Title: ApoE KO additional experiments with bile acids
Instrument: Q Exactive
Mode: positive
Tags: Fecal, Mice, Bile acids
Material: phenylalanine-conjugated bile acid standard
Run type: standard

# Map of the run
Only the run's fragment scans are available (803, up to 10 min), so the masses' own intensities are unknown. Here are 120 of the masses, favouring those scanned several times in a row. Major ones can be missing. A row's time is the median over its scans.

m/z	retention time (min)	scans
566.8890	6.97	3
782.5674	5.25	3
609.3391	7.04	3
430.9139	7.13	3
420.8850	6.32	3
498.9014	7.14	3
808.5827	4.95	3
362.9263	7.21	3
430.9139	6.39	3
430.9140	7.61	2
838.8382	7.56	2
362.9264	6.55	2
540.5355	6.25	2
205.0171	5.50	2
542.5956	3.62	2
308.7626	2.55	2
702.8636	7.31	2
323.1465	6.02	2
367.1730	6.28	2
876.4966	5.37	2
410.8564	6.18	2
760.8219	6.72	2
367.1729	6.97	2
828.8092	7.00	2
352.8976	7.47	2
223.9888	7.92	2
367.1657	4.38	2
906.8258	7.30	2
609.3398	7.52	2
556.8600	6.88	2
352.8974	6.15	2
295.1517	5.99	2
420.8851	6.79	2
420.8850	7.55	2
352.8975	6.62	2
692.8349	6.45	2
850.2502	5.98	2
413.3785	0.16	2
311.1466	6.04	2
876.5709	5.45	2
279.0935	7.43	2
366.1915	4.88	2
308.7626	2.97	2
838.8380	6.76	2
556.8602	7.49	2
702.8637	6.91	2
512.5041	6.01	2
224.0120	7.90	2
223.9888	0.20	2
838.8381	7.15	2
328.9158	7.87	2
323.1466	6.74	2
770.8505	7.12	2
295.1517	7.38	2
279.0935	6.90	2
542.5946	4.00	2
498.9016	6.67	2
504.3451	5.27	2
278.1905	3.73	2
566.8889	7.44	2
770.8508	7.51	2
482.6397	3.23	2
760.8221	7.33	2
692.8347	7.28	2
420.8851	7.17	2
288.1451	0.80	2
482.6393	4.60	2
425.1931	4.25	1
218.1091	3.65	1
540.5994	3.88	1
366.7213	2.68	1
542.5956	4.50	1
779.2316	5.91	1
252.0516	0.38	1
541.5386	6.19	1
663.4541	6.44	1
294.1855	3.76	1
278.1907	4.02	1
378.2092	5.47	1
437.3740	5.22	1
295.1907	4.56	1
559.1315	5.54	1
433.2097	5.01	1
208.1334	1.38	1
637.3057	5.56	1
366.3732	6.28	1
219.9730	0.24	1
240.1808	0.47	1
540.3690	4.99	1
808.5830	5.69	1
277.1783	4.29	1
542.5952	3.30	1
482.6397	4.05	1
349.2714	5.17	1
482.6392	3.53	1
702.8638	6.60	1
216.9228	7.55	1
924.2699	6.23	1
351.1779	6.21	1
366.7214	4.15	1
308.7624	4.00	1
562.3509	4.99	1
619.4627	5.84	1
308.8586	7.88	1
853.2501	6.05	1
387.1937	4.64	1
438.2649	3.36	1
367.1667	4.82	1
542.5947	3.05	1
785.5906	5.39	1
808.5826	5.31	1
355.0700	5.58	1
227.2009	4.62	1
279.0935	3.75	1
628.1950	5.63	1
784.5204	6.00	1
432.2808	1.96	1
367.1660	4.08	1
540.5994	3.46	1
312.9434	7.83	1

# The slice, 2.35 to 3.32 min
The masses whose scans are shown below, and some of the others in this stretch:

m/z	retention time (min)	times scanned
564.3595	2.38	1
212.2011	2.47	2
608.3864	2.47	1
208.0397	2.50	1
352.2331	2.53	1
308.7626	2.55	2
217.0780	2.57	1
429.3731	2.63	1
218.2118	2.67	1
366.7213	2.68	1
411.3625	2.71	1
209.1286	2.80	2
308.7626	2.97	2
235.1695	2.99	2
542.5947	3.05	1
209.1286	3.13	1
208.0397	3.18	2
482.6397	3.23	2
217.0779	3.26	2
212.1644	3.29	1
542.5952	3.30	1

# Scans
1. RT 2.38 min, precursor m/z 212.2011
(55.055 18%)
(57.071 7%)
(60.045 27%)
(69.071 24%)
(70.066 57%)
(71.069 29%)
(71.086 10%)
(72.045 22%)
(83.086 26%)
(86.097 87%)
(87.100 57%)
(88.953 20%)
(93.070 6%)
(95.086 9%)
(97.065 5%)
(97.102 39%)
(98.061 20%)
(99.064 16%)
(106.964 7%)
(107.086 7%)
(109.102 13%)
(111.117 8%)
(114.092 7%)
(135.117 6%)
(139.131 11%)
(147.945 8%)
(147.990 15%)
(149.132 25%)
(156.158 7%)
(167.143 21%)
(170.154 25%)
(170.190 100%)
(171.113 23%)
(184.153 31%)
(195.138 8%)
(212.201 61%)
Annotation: Likely formula C13H25NO ([M+H]+, ion C13H26NO+).
Structure candidates for C13H25NO [M+H]+, most likely first:
N-undec-10-enylacetamide, C=CCCCCCCCCCNC(C)=O (0.43)
other (0.57)
Peak formulas, by exact mass:
55.055 = C4H7+
57.071 = C4H9+
60.045 = C2H6NO+
69.071 = C5H9+
70.066 = C4H8N+
71.086 = C5H11+
72.045 = C3H6NO+
83.086 = C6H11+
86.097 = C5H12N+
93.070 = C7H9+
95.086 = C7H11+
97.065 = C6H9O+
97.102 = C7H13+
98.061 = C5H8NO+
107.086 = C8H11+
109.102 = C8H13+
111.117 = C8H15+
114.092 = C6H12NO+
135.117 = C10H15+
149.132 = C11H17+
167.143 = C11H19O+
170.154 = C10H20NO+
170.190 = C11H24N+
212.201 = precursor

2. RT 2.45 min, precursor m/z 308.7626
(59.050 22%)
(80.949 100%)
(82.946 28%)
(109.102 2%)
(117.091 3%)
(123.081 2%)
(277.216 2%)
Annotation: Reads as inorganic or metal-containing ion.

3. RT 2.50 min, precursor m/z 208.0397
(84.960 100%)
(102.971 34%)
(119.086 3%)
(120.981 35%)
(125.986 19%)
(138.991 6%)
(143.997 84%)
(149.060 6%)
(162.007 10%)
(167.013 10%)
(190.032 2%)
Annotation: Probably not a sample metabolite as such: calcium adduct ion, CaC7H10N3O2+.

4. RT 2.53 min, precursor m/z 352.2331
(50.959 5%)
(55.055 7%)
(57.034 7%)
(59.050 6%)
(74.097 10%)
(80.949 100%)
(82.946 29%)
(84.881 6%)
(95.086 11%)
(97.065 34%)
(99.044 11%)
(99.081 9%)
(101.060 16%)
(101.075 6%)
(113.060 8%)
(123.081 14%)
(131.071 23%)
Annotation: Best ion formula, uncertain: C16H34NO7+. The call may need more than this one scan. Some main peaks are unassigned, so the spectrum may be mixed.

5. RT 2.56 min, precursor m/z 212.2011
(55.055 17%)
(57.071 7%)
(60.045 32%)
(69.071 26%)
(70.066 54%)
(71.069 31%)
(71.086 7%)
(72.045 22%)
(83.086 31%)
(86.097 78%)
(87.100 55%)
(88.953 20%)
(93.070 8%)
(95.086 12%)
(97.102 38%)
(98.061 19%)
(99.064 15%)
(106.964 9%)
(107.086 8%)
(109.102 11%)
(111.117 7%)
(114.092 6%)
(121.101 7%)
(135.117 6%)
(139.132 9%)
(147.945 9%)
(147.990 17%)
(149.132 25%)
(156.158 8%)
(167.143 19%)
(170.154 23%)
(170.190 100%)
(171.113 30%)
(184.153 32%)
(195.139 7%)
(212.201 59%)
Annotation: Likely formula C13H25NO ([M+H]+, ion C13H26NO+).
Structure candidates for C13H25NO [M+H]+, most likely first:
N-undec-10-enylacetamide, C=CCCCCCCCCCNC(C)=O (0.43)
other (0.57)
Peak formulas, by exact mass:
55.055 = C4H7+
57.071 = C4H9+
60.045 = C2H6NO+
69.071 = C5H9+
70.066 = C4H8N+
71.086 = C5H11+
72.045 = C3H6NO+
83.086 = C6H11+
86.097 = C5H12N+
93.070 = C7H9+
95.086 = C7H11+
97.102 = C7H13+
98.061 = C5H8NO+
107.086 = C8H11+
109.102 = C8H13+
111.117 = C8H15+
114.092 = C6H12NO+
135.117 = C10H15+
149.132 = C11H17+
167.143 = C11H19O+
170.154 = C10H20NO+
170.190 = C11H24N+
212.201 = precursor

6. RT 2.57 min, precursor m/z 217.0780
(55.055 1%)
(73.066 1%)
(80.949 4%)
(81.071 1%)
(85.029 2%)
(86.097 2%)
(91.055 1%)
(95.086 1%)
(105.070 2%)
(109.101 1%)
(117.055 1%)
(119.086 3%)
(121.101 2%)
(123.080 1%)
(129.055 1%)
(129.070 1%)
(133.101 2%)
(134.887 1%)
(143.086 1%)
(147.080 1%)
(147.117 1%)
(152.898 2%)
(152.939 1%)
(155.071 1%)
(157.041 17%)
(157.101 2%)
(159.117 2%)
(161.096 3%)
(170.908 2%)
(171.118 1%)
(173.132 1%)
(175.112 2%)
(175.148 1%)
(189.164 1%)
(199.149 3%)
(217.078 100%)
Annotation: Fragments with one fitting formula: 157.101 C12H13+, 155.071 C8H11O3+, 143.086 C11H11+, 129.070 C10H9+, 105.070 C8H9+, 91.055 C7H7+, 86.097 C5H12N+.

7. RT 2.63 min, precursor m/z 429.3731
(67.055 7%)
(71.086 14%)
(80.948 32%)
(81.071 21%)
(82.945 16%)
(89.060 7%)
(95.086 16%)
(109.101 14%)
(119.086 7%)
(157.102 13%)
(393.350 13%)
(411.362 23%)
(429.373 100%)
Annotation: Likely formula C29H48O2 ([M+H]+, ion C29H49O2+). Class: Steroids and steroid derivatives.
Structure candidates for C29H48O2 [M+H]+, most likely first:
CCC(CCC(C)C1CCC2C3C(=O)C=C4CC(O)CCC4(C)C3CCC12C)C(C)C (0.38)
CCC(CCC(C)C1CCC2C3C(C=O)=C4CC(O)CCC4(C)C3CCC12C)C(C)C (0.08)
CC(C)CCCC(C)C1CCC2(C)C3C(=O)CC4C(C)C(O)CCC45CC35CCC12C (0.07)
CC(C)C(C)CCCC(C)C1CCC2C3CC=C4CC(=O)C(O)CC4(C)C3CCC12C (0.06)
other (0.41)
Peak formulas, by exact mass:
67.055 = C5H7+
71.086 = C5H11+
81.071 = C6H9+
95.086 = C7H11+
109.101 = C8H13+
119.086 = C9H11+
157.102 = C12H13+
411.362 = C29H47O+
429.373 = precursor

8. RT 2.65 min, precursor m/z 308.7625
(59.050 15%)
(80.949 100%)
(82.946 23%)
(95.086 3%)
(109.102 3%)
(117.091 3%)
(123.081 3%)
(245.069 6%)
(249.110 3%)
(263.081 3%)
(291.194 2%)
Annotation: Reads as inorganic or metal-containing ion.

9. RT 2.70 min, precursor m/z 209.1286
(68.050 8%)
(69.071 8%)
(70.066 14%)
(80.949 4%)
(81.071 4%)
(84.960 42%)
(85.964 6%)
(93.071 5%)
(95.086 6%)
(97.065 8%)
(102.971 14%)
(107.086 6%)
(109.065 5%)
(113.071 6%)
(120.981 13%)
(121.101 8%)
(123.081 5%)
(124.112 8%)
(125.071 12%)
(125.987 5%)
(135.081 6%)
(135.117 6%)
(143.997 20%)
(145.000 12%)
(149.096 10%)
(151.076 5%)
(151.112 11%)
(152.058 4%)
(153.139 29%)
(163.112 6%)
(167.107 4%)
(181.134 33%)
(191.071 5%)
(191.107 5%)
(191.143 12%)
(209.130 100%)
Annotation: Best ion formula, uncertain: C11H17N2O2+. The call may need more than this one scan.
Peak formulas, by exact mass:
68.050 = C4H6N+
69.071 = C5H9+
70.066 = C4H8N+
81.071 = C6H9+
93.071 = C7H9+
95.086 = C7H11+
97.065 = C6H9O+
107.086 = C8H11+
109.065 = C7H9O+
113.071 = C5H9N2O+
121.101 = C9H13+
123.081 = C8H11O+
124.112 = C8H14N+
125.071 = C6H9N2O+
135.081 = C9H11O+
135.117 = C10H15+
149.096 = C10H13O+
151.076 = C9H11O2+
151.112 = C10H15O+
152.058 = C7H8N2O2+•
153.139 = C9H17N2+
167.107 = C10H15O2+
181.134 = C10H17N2O+
209.130 = precursor

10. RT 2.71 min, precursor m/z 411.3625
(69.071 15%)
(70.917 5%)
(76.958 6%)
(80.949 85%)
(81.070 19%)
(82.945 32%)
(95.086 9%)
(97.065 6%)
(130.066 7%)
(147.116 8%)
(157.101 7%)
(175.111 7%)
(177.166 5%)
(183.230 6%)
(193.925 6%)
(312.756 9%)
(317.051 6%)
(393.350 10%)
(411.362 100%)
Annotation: Best ion formula, uncertain: C29H47O+. Another ion of the same compound would help confirm this.

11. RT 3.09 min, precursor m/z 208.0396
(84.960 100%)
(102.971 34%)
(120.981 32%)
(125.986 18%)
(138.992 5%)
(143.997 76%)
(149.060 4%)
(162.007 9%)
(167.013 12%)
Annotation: Probably not a sample metabolite as such: calcium adduct ion, CaC7H10N3O2+.

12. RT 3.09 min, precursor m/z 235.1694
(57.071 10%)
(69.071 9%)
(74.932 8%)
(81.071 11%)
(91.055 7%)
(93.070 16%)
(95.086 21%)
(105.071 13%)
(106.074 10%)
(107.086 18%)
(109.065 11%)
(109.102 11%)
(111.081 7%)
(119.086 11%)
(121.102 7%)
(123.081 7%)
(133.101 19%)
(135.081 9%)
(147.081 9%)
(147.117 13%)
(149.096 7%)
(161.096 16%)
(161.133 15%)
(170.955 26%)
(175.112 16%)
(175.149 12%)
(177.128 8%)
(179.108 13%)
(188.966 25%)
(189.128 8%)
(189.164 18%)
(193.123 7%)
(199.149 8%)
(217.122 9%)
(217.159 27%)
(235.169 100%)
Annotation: Tentatively Valerenic acid, CC(=CC1CCC(C)C2CCC(C)=C12)C(=O)O (C15H22O2, [M+H]+).
Structure candidates for C15H22O2 [M+H]+, most likely first:
Valerenic acid, CC(=CC1CCC(C)C2CCC(C)=C12)C(=O)O (0.69)
other (0.31)
Peak formulas, by exact mass:
57.071 = C4H9+
69.071 = C5H9+
81.071 = C6H9+
91.055 = C7H7+
93.070 = C7H9+
95.086 = C7H11+
105.071 = C8H9+
107.086 = C8H11+
109.065 = C7H9O+
109.102 = C8H13+
111.081 = C7H11O+
119.086 = C9H11+
121.102 = C9H13+
123.081 = C8H11O+
133.101 = C10H13+
135.081 = C9H11O+
147.081 = C10H11O+
147.117 = C11H15+
149.096 = C10H13O+
161.096 = C11H13O+
161.133 = C12H17+
175.112 = C12H15O+
175.149 = C13H19+
177.128 = C12H17O+
179.108 = C11H15O2+
189.128 = C13H17O+
189.164 = C14H21+
193.123 = C12H17O2+
199.149 = C15H19+
217.159 = C15H21O+
235.169 = precursor

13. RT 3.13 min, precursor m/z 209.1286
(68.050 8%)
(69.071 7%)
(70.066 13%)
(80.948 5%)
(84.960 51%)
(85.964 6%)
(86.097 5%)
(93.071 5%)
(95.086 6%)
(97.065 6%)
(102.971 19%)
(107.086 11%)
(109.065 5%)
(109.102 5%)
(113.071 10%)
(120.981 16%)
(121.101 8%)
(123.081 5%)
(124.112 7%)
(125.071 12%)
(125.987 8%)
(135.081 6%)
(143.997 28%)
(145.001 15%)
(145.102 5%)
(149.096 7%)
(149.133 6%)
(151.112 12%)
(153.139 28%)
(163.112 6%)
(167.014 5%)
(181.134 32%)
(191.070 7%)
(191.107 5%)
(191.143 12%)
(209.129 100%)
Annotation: Best ion formula, uncertain: C11H17N2O2+. The call may need more than this one scan.

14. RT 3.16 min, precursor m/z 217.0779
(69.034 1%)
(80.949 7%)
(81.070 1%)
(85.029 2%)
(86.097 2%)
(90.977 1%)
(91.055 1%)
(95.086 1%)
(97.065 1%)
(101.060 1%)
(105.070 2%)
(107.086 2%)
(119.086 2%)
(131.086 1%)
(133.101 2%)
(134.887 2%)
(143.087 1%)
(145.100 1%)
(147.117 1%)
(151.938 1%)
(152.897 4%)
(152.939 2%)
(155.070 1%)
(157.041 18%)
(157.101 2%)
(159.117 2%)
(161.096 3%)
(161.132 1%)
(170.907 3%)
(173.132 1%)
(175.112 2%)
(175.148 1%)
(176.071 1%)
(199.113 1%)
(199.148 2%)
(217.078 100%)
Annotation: Fragments with one fitting formula: 157.101 C12H13+, 155.070 C8H11O3+, 131.086 C10H11+, 105.070 C8H9+, 91.055 C7H7+, 86.097 C5H12N+.

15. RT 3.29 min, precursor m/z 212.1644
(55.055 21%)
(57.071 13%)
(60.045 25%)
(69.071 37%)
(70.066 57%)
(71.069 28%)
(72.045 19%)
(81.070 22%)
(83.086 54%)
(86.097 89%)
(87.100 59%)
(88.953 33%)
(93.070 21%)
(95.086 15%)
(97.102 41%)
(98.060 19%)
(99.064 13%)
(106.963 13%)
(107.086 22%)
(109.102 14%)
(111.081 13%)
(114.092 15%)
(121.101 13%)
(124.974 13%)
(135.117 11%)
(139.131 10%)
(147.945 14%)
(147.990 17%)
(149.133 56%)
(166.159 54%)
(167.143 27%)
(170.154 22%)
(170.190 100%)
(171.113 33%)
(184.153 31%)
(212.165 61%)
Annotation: Best ion formula, uncertain: C12H22NO2+.
Structure candidates for C12H21NO2 [M+H]+, most likely first:
undecanoyl isocyanate, CCCCCCCCCCC(=O)N=C=O (0.32)
azacyclotridecane-2,13-dione, O=C1CCCCCCCCCCC(=O)N1 (0.03)
other (0.65)
Peak formulas, by exact mass:
55.055 = C4H7+
57.071 = C4H9+
60.045 = C2H6NO+
69.071 = C5H9+
70.066 = C4H8N+
72.045 = C3H6NO+
81.070 = C6H9+
83.086 = C6H11+
86.097 = C5H12N+
93.070 = C7H9+
95.086 = C7H11+
97.102 = C7H13+
98.060 = C5H8NO+
107.086 = C8H11+
109.102 = C8H13+
111.081 = C7H11O+
114.092 = C6H12NO+
121.101 = C9H13+
135.117 = C10H15+
149.133 = C11H17+
166.159 = C11H20N+
167.143 = C11H19O+
170.154 = C10H20NO+
212.165 = precursor

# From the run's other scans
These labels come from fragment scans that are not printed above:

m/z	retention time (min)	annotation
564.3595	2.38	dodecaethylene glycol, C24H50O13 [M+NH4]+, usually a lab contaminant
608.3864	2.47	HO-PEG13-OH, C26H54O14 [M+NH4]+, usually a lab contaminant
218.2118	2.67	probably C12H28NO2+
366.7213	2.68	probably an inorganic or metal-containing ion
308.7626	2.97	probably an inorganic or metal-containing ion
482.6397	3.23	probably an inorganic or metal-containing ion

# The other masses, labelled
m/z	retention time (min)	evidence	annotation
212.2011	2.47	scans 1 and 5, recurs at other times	probably C13H25NO [M+H]+ (perhaps background, or a peak's tail)
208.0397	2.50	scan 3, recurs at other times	probably a calcium adduct ion (perhaps background, or a peak's tail)
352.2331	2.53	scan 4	tentatively C16H34NO7+ (the spectrum may be mixed)
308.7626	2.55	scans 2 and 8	probably an inorganic or metal-containing ion
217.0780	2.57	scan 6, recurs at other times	unknown (perhaps background, or a peak's tail)
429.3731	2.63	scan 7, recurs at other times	probably C29H48O2 [M+H]+ (perhaps background, or a peak's tail)
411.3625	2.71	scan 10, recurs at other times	tentatively C29H47O+ (perhaps background, or a peak's tail)
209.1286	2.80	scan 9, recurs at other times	tentatively C11H17N2O2+ (perhaps background, or a peak's tail)
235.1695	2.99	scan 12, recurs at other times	tentatively Valerenic acid, C15H22O2 [M+H]+ (perhaps background, or a peak's tail)
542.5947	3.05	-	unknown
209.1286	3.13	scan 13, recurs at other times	tentatively C11H17N2O2+ (perhaps background, or a peak's tail)
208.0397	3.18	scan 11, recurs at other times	probably a calcium adduct ion (perhaps background, or a peak's tail)
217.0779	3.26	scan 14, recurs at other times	unknown (perhaps background, or a peak's tail)
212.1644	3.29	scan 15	tentatively C12H22NO2+
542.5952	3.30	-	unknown